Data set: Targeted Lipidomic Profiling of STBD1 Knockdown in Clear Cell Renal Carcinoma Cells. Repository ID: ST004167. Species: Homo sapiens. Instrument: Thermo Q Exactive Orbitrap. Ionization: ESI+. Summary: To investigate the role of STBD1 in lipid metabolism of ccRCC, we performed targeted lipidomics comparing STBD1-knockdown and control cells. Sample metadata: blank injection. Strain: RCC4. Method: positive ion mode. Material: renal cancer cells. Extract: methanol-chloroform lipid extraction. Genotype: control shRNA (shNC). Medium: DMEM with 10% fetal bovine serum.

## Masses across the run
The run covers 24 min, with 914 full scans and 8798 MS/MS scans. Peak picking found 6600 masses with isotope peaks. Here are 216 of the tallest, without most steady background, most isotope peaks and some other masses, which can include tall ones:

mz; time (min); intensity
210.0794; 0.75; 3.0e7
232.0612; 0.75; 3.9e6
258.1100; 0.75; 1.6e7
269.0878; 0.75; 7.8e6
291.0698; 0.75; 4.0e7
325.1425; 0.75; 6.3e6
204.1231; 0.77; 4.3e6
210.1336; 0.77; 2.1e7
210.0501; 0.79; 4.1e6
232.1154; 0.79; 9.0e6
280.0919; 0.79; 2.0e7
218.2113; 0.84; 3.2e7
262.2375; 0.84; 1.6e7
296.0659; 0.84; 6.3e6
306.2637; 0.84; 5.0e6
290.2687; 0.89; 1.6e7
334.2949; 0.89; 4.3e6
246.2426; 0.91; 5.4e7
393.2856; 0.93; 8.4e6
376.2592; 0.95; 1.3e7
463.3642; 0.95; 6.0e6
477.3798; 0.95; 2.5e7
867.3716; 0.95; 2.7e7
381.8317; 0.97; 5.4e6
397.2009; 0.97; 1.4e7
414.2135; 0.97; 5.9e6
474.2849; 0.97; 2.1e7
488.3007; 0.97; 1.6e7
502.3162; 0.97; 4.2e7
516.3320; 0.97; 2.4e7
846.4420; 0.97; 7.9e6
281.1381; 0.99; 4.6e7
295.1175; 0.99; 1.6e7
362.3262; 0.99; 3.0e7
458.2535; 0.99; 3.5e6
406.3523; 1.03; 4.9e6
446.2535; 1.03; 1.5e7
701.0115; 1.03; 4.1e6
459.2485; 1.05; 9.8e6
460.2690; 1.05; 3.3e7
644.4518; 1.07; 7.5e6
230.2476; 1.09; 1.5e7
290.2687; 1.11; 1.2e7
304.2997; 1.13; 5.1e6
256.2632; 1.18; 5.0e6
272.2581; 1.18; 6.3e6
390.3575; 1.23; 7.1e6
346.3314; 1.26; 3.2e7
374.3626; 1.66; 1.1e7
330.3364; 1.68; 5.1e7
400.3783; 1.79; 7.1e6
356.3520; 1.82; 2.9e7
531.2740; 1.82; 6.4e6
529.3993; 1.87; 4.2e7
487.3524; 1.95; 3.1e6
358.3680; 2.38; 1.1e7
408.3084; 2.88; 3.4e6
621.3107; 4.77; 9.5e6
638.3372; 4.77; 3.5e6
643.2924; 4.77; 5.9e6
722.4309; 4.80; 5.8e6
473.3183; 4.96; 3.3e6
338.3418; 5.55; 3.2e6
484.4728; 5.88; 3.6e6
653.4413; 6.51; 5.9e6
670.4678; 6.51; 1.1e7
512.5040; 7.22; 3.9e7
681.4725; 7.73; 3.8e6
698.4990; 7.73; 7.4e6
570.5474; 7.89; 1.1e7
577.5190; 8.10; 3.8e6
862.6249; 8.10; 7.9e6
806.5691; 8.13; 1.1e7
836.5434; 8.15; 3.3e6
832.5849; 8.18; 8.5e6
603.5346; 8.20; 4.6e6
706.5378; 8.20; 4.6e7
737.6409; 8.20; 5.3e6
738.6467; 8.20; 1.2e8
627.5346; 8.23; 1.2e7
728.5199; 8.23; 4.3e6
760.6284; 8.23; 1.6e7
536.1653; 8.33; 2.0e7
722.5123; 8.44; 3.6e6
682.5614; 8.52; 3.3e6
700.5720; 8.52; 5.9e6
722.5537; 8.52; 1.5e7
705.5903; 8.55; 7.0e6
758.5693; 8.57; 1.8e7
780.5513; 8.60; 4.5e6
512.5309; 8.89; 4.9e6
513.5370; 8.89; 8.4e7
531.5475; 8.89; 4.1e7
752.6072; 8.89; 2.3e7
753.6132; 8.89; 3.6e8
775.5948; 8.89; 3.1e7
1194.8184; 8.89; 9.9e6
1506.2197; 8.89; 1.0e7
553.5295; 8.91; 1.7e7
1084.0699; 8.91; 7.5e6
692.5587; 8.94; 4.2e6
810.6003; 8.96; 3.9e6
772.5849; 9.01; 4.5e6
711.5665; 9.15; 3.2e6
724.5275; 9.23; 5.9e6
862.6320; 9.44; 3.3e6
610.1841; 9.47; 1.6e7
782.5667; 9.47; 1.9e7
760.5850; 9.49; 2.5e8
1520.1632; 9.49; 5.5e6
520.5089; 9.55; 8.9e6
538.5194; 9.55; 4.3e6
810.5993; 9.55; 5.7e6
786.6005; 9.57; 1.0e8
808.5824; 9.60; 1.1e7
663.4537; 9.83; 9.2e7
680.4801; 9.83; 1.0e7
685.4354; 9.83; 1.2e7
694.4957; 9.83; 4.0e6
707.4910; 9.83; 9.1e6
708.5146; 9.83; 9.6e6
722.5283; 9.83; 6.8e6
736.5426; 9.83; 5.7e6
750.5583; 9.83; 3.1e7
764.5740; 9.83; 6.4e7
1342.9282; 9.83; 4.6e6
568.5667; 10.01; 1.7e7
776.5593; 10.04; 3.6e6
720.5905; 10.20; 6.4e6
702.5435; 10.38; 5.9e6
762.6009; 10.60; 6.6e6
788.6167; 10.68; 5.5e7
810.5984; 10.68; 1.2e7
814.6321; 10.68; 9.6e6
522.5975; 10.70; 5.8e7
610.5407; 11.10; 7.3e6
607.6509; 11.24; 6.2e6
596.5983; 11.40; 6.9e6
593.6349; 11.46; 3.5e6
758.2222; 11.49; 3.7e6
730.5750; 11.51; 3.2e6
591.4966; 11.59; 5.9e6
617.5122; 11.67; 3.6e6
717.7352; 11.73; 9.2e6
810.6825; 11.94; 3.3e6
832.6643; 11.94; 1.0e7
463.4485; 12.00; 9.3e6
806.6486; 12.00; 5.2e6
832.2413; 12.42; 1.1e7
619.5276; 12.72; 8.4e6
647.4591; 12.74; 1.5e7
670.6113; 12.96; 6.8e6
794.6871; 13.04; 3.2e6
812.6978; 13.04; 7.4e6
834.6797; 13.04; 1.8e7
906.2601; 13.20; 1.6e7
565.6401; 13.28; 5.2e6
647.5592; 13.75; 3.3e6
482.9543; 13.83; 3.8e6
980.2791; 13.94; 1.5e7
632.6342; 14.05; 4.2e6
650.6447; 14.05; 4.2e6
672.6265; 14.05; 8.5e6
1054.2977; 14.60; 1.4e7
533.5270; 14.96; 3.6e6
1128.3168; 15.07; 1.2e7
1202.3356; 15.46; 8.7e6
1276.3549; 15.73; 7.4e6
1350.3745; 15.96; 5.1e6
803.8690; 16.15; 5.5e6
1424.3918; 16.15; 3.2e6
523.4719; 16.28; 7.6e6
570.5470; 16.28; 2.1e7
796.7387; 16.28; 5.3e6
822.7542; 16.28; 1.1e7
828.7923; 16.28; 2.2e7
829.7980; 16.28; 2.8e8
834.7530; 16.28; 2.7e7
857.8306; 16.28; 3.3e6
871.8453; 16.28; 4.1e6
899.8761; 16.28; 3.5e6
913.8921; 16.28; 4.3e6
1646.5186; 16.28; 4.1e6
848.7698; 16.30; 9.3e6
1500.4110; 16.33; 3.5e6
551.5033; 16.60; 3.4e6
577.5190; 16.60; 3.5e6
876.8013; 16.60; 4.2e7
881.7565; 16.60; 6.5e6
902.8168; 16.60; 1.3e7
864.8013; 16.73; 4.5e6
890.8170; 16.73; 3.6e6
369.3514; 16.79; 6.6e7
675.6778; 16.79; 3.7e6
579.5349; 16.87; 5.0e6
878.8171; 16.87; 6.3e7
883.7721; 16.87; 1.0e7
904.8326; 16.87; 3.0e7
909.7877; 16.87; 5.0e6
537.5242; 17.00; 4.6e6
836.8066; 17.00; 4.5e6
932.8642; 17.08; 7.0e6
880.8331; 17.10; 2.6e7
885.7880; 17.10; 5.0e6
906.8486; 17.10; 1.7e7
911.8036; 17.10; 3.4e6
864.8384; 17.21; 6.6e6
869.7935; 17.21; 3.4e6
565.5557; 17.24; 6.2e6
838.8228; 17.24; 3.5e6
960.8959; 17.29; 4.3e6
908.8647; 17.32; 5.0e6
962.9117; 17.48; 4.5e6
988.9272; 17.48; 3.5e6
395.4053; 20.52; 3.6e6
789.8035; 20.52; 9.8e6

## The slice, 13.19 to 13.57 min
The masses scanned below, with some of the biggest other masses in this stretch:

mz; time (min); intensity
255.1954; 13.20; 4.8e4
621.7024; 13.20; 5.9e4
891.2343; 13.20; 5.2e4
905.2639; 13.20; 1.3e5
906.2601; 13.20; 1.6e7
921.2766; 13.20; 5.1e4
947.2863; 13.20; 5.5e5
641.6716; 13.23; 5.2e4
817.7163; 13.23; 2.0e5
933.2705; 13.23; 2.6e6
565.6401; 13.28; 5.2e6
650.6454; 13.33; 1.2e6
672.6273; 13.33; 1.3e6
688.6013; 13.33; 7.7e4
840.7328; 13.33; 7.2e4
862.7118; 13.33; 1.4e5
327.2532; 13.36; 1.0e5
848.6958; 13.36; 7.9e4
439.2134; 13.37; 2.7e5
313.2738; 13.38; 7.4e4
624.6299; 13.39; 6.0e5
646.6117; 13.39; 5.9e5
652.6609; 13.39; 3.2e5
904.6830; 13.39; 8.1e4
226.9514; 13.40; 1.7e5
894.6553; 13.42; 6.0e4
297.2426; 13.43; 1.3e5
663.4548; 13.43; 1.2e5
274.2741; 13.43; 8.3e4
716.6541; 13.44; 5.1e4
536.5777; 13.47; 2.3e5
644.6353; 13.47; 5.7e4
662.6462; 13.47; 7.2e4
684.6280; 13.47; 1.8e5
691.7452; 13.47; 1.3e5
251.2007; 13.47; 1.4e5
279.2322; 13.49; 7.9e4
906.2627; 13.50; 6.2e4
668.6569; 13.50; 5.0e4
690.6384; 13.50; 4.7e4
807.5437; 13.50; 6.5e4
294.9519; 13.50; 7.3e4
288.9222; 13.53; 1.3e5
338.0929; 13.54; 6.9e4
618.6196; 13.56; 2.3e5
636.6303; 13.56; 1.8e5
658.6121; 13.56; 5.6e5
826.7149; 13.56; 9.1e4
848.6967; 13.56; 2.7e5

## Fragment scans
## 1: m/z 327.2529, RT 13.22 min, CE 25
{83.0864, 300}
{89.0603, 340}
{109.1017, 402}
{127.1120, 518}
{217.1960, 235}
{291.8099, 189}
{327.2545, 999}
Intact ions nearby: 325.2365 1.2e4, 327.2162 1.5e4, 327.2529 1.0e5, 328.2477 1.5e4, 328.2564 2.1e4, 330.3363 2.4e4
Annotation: Composition C19H35O4+; not identified further. Estimated probability 1.00.
Assigned peaks:
83.0864 C6H11+
109.1017 C8H13+
127.1120 C8H15O+
217.1960 C16H25+
327.2545 precursor

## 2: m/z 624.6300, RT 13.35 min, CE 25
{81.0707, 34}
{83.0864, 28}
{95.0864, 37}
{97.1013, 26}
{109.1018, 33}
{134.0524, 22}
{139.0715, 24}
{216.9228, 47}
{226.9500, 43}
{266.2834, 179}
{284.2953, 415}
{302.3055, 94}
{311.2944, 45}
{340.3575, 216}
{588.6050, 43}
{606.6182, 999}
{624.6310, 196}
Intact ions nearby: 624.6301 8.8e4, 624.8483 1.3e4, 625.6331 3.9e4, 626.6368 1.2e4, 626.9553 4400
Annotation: Composition C40H82NO3+; not identified further.

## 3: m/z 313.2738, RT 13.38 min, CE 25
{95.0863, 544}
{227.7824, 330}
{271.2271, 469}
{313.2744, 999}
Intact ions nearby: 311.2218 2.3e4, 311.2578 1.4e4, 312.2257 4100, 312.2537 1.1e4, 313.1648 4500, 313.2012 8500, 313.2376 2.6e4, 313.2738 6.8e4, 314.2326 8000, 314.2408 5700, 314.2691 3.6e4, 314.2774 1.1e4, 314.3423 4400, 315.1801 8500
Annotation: Composition C19H37O3+; not identified further. Estimated probability 0.92.
Assigned peaks:
95.0863 C7H11+
271.2271 C16H31O3+ loss of C3H6
313.2744 precursor

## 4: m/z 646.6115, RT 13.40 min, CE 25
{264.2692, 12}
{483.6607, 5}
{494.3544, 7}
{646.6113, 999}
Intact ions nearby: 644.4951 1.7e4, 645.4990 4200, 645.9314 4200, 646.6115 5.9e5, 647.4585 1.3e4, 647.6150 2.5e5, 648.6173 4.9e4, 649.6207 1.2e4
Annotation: Tentatively the lipid Cer 40:0;O2 (C40H81NO3, [M+Na]+). This ion alone may not settle the call. Estimated probability 0.70.
Assigned peaks:
264.2692 C18H34N+
646.6113 precursor

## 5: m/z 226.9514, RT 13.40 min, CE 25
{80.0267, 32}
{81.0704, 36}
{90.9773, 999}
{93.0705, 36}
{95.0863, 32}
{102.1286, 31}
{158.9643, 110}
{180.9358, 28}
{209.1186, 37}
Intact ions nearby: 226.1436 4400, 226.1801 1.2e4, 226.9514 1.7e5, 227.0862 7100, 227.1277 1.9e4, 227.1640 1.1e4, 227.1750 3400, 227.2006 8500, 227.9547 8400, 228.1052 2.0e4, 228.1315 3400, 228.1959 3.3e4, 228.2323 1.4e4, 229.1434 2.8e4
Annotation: Likely salt cluster ion. Estimated probability 0.97.

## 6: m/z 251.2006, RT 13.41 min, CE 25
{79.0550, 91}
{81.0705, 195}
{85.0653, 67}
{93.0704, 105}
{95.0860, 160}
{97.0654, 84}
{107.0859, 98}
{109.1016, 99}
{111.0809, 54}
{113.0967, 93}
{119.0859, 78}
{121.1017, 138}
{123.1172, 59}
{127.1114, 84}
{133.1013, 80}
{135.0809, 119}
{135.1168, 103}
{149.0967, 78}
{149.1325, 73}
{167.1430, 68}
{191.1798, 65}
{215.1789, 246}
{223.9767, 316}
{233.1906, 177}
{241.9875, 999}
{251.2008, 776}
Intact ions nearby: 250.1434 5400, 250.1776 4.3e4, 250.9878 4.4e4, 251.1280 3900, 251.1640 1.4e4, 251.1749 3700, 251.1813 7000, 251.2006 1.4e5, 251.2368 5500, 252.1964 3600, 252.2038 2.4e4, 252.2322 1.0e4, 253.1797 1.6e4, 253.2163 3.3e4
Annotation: Composition C16H27O2+; not identified further.

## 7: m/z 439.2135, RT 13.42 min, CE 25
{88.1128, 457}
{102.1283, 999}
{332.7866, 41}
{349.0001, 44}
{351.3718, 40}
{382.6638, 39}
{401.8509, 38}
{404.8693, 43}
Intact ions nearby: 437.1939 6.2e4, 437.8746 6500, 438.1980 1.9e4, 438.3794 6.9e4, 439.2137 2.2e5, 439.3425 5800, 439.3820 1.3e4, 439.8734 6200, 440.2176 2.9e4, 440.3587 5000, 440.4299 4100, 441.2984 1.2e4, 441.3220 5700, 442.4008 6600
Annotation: By mass alone: 102.1283 C6H16N+, 88.1128 C5H14N+.

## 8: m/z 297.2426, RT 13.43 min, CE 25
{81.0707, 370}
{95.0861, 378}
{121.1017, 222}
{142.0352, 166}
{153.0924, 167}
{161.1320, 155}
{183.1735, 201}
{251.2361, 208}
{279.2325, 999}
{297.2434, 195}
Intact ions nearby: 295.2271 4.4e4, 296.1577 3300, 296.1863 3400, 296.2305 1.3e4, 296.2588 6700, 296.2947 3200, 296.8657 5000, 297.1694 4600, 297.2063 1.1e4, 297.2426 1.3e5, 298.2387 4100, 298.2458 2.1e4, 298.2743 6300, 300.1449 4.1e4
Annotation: Composition C18H33O3+; not identified further. Estimated probability 1.00.
Assigned peaks:
81.0707 C6H9+
95.0861 C7H11+
121.1017 C9H13+
153.0924 C9H13O2+
279.2325 C18H31O2+ loss of H2O
297.2434 precursor

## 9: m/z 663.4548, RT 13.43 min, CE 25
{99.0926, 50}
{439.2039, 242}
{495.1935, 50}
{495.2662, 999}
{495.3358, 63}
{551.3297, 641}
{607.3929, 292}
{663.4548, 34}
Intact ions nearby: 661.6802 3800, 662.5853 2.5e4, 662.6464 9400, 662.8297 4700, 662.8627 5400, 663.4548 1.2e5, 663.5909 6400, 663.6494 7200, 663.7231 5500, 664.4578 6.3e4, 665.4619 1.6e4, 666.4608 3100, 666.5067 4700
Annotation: [M+H]+ of C42H63O4P, probably Tris(2,4-di-tert-butylphenyl)phosphate, CC(C)(C)c1ccc(OP(=O)(Oc2ccc(C(C)(C)C)cc2C(C)(C)C)Oc2ccc(C(C)(C)C)cc2C(C)(C)C)c(C(C)(C)C)c1. Estimated probability 0.80.
Assigned peaks:
439.2039 C26H32O4P+
551.3297 C34H48O4P+
607.3929 C38H56O4P+ loss of C4H8
663.4548 precursor
Possible structures for C42H63O4P [M+H]+ (probability):
Tris(2,4-di-tert-butylphenyl)phosphate, CC(C)(C)c1ccc(OP(=O)(Oc2ccc(C(C)(C)C)cc2C(C)(C)C)Oc2ccc(C(C)(C)C)cc2C(C)(C)C)c(C(C)(C)C)c1 0.80
tris(3,5-ditert-butylphenyl) phosphate, CC(C)(C)c1cc(OP(=O)(Oc2cc(C(C)(C)C)cc(C(C)(C)C)c2)Oc2cc(C(C)(C)C)cc(C(C)(C)C)c2)cc(C(C)(C)C)c1 0.04
none of these 0.16

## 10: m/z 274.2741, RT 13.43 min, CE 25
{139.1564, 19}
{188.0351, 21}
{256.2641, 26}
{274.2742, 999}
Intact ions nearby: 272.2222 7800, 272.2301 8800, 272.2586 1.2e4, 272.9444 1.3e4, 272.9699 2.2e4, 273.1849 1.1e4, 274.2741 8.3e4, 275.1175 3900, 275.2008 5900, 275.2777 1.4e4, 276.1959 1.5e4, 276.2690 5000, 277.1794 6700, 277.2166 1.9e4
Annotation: Composition C16H36NO2+; not identified further.

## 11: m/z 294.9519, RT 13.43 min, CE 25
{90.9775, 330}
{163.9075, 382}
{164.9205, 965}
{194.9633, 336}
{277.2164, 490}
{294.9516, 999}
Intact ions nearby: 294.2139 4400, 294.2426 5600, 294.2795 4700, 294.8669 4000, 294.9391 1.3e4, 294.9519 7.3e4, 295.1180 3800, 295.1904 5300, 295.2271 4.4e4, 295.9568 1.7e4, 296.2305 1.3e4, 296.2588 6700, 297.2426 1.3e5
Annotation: Likely inorganic or metal-containing ion. Estimated probability 0.65.

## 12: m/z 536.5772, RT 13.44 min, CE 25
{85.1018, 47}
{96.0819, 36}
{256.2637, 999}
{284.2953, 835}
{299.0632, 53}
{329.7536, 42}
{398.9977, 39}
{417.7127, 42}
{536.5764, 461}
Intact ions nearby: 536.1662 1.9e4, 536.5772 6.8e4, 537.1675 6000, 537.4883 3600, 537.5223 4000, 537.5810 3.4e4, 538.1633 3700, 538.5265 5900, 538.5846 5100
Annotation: Ion formula probably C36H74NO+.

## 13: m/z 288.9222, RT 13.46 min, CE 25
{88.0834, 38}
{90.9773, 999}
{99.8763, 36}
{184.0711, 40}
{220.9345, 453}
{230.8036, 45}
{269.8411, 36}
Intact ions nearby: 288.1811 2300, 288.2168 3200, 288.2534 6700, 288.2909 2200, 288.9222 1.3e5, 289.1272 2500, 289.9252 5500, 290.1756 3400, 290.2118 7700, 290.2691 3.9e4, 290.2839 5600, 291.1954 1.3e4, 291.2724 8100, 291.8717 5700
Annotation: Likely inorganic or metal-containing ion. Estimated probability 0.65.

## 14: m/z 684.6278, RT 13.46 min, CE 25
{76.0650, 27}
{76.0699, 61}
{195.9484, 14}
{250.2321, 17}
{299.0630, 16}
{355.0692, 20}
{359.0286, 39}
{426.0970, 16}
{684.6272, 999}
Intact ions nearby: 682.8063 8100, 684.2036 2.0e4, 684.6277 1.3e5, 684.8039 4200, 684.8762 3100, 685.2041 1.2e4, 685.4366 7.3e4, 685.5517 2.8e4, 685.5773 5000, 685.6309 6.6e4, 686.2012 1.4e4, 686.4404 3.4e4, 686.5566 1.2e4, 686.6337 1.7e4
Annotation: Likely siloxane background ion. This scan alone may not settle the call. Estimated probability 0.93.

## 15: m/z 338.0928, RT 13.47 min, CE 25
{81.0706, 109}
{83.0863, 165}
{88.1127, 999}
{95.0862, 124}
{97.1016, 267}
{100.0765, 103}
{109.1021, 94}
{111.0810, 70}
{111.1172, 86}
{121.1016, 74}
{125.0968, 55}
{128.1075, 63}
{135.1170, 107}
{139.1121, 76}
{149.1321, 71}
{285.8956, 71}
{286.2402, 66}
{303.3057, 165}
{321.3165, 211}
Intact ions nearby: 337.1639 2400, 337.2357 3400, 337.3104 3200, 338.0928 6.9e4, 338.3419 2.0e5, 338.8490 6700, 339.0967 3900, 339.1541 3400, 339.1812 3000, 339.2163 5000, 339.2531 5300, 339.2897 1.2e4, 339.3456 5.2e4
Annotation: By mass alone: 135.1170 C10H15+, 128.1075 C7H14NO+, 125.0968 C8H13O+, 121.1016 C9H13+, 111.1172 C8H15+, 111.0810 C7H11O+, 109.1021 C8H13+, 100.0765 C5H10NO+, 97.1016 C7H13+, 95.0862 C7H11+, 88.1127 C5H14N+, 83.0863 C6H11+, 81.0706 C6H9+. The spectrum may be mixed.

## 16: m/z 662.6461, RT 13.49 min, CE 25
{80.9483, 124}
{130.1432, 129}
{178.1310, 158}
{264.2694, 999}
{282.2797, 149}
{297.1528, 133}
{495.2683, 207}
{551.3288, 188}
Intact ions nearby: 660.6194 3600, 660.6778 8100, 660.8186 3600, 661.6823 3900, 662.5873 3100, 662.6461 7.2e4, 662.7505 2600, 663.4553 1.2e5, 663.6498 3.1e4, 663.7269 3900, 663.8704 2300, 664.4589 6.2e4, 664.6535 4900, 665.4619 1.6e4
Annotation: ceramide; Cer 18:1;O2/25:1; C43H83NO3; [M+H]+. Double-bond positions are not determined.
Assigned peaks:
264.2694 C18H34N+
282.2797 C18H36NO+

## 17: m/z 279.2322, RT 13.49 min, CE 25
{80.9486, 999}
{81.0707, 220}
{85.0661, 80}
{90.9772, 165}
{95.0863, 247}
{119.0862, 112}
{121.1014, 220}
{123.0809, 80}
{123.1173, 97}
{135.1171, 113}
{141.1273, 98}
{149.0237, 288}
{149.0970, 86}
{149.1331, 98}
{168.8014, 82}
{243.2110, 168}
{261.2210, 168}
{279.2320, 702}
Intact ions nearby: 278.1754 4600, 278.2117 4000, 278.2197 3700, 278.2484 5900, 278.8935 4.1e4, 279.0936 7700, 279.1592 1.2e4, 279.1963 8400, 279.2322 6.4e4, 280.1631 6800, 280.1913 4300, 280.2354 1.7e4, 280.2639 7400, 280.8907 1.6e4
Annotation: Composition C18H31O2+; not identified further. The spectrum may be mixed.

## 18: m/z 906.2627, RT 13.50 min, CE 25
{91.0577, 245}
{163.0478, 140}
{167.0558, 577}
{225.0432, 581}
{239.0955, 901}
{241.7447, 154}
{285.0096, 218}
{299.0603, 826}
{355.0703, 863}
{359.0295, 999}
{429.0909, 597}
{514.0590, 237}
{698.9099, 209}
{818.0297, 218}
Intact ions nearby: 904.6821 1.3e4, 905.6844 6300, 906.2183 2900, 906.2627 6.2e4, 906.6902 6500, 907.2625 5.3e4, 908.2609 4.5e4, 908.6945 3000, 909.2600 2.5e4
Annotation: Likely siloxane background ion. Estimated probability 0.95.

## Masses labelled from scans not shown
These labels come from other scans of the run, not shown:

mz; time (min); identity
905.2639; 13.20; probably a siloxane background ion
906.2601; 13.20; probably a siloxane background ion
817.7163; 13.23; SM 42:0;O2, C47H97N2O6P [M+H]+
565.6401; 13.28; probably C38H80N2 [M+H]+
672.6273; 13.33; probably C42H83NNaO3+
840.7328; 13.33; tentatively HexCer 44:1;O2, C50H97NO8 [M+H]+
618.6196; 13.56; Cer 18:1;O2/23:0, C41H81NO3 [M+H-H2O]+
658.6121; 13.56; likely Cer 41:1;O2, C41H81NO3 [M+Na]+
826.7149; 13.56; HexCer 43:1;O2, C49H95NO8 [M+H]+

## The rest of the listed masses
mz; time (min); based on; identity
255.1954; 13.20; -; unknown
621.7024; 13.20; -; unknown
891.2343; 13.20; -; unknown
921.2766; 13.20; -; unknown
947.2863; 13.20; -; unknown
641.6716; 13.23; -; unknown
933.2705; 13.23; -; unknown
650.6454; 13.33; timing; probably [M+H]+ of the molecule that gives 672.6273 (C42H83NO3)
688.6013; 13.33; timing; probably [M+K]+ of the molecule that gives 672.6273 (C42H83NO3)
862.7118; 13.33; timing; probably [M+Na]+ of the molecule that gives 840.7328 (tentatively HexCer 44:1;O2)
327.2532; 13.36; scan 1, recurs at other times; C19H35O4+ (perhaps background, or a peak's tail)
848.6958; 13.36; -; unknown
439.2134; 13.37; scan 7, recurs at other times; unknown (perhaps background, or a peak's tail)
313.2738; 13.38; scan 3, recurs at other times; C19H37O3+ (perhaps background, or a peak's tail)
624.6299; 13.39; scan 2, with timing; probably [M+H]+ of the molecule that gives 646.6117 (tentatively Cer 40:0;O2)
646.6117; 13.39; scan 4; tentatively Cer 40:0;O2, C40H81NO3 [M+Na]+
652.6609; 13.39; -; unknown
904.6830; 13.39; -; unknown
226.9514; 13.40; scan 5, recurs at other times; probably a salt cluster ion (perhaps background, or a peak's tail)
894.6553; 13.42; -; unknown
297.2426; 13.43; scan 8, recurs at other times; C18H33O3+ (perhaps background, or a peak's tail)
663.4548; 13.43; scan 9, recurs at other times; likely Tris(2,4-di-tert-butylphenyl)phosphate, C42H63O4P [M+H]+, usually a lab contaminant (perhaps background, or a peak's tail)
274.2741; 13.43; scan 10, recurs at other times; probably C16H36NO2+ (perhaps background, or a peak's tail)
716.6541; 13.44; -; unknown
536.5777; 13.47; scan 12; tentatively C36H74NO+
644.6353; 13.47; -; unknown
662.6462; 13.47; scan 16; Cer 18:1;O2/25:1, C43H83NO3 [M+H]+
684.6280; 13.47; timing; probably [M+Na]+ of the molecule that gives 662.6462 (Cer 18:1;O2/25:1)
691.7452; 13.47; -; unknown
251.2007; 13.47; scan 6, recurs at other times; probably C16H27O2+ (perhaps background, or a peak's tail)
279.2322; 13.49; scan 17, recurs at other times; probably C18H31O2+ (the spectrum may be mixed) (perhaps background, or a peak's tail)
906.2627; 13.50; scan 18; probably a siloxane background ion
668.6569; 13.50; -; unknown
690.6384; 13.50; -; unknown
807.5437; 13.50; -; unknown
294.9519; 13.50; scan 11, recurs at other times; probably an inorganic or metal-containing ion (perhaps background, or a peak's tail)
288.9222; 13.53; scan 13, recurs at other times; probably an inorganic or metal-containing ion (perhaps background, or a peak's tail)
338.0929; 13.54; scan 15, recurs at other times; unknown (perhaps background, or a peak's tail)
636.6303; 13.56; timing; probably [M+H]+ of the molecule that gives 658.6121 (likely Cer 41:1;O2)
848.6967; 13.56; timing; probably [M+Na]+ of the molecule that gives 826.7149 (HexCer 43:1;O2)

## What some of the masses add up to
- At 13.33 min, 2 masses probably come from one molecule, tentatively HexCer 44:1;O2 (C50H97NO8): 840.7328 [M+H]+ and 862.7118 [M+Na]+.
- At 13.33 min, 3 masses probably come from one molecule, C42H83NO3: 672.6273 [M+Na]+, 650.6454 [M+H]+ and 688.6013 [M+K]+.
- At 13.39 min, 2 masses probably come from one molecule, tentatively Cer 40:0;O2 (C40H81NO3): 646.6117 [M+Na]+ and 624.6299 [M+H]+.
- At 13.47 min, 2 masses probably come from one molecule, Cer 18:1;O2/25:1 (C43H83NO3): 662.6462 [M+H]+ and 684.6280 [M+Na]+.
- At 13.56 min, 2 masses probably come from one molecule, likely Cer 41:1;O2 (C41H81NO3): 658.6121 [M+Na]+ and 636.6303 [M+H]+.
- At 13.56 min, 2 masses probably come from one molecule, HexCer 43:1;O2 (C49H95NO8): 826.7149 [M+H]+ and 848.6967 [M+Na]+.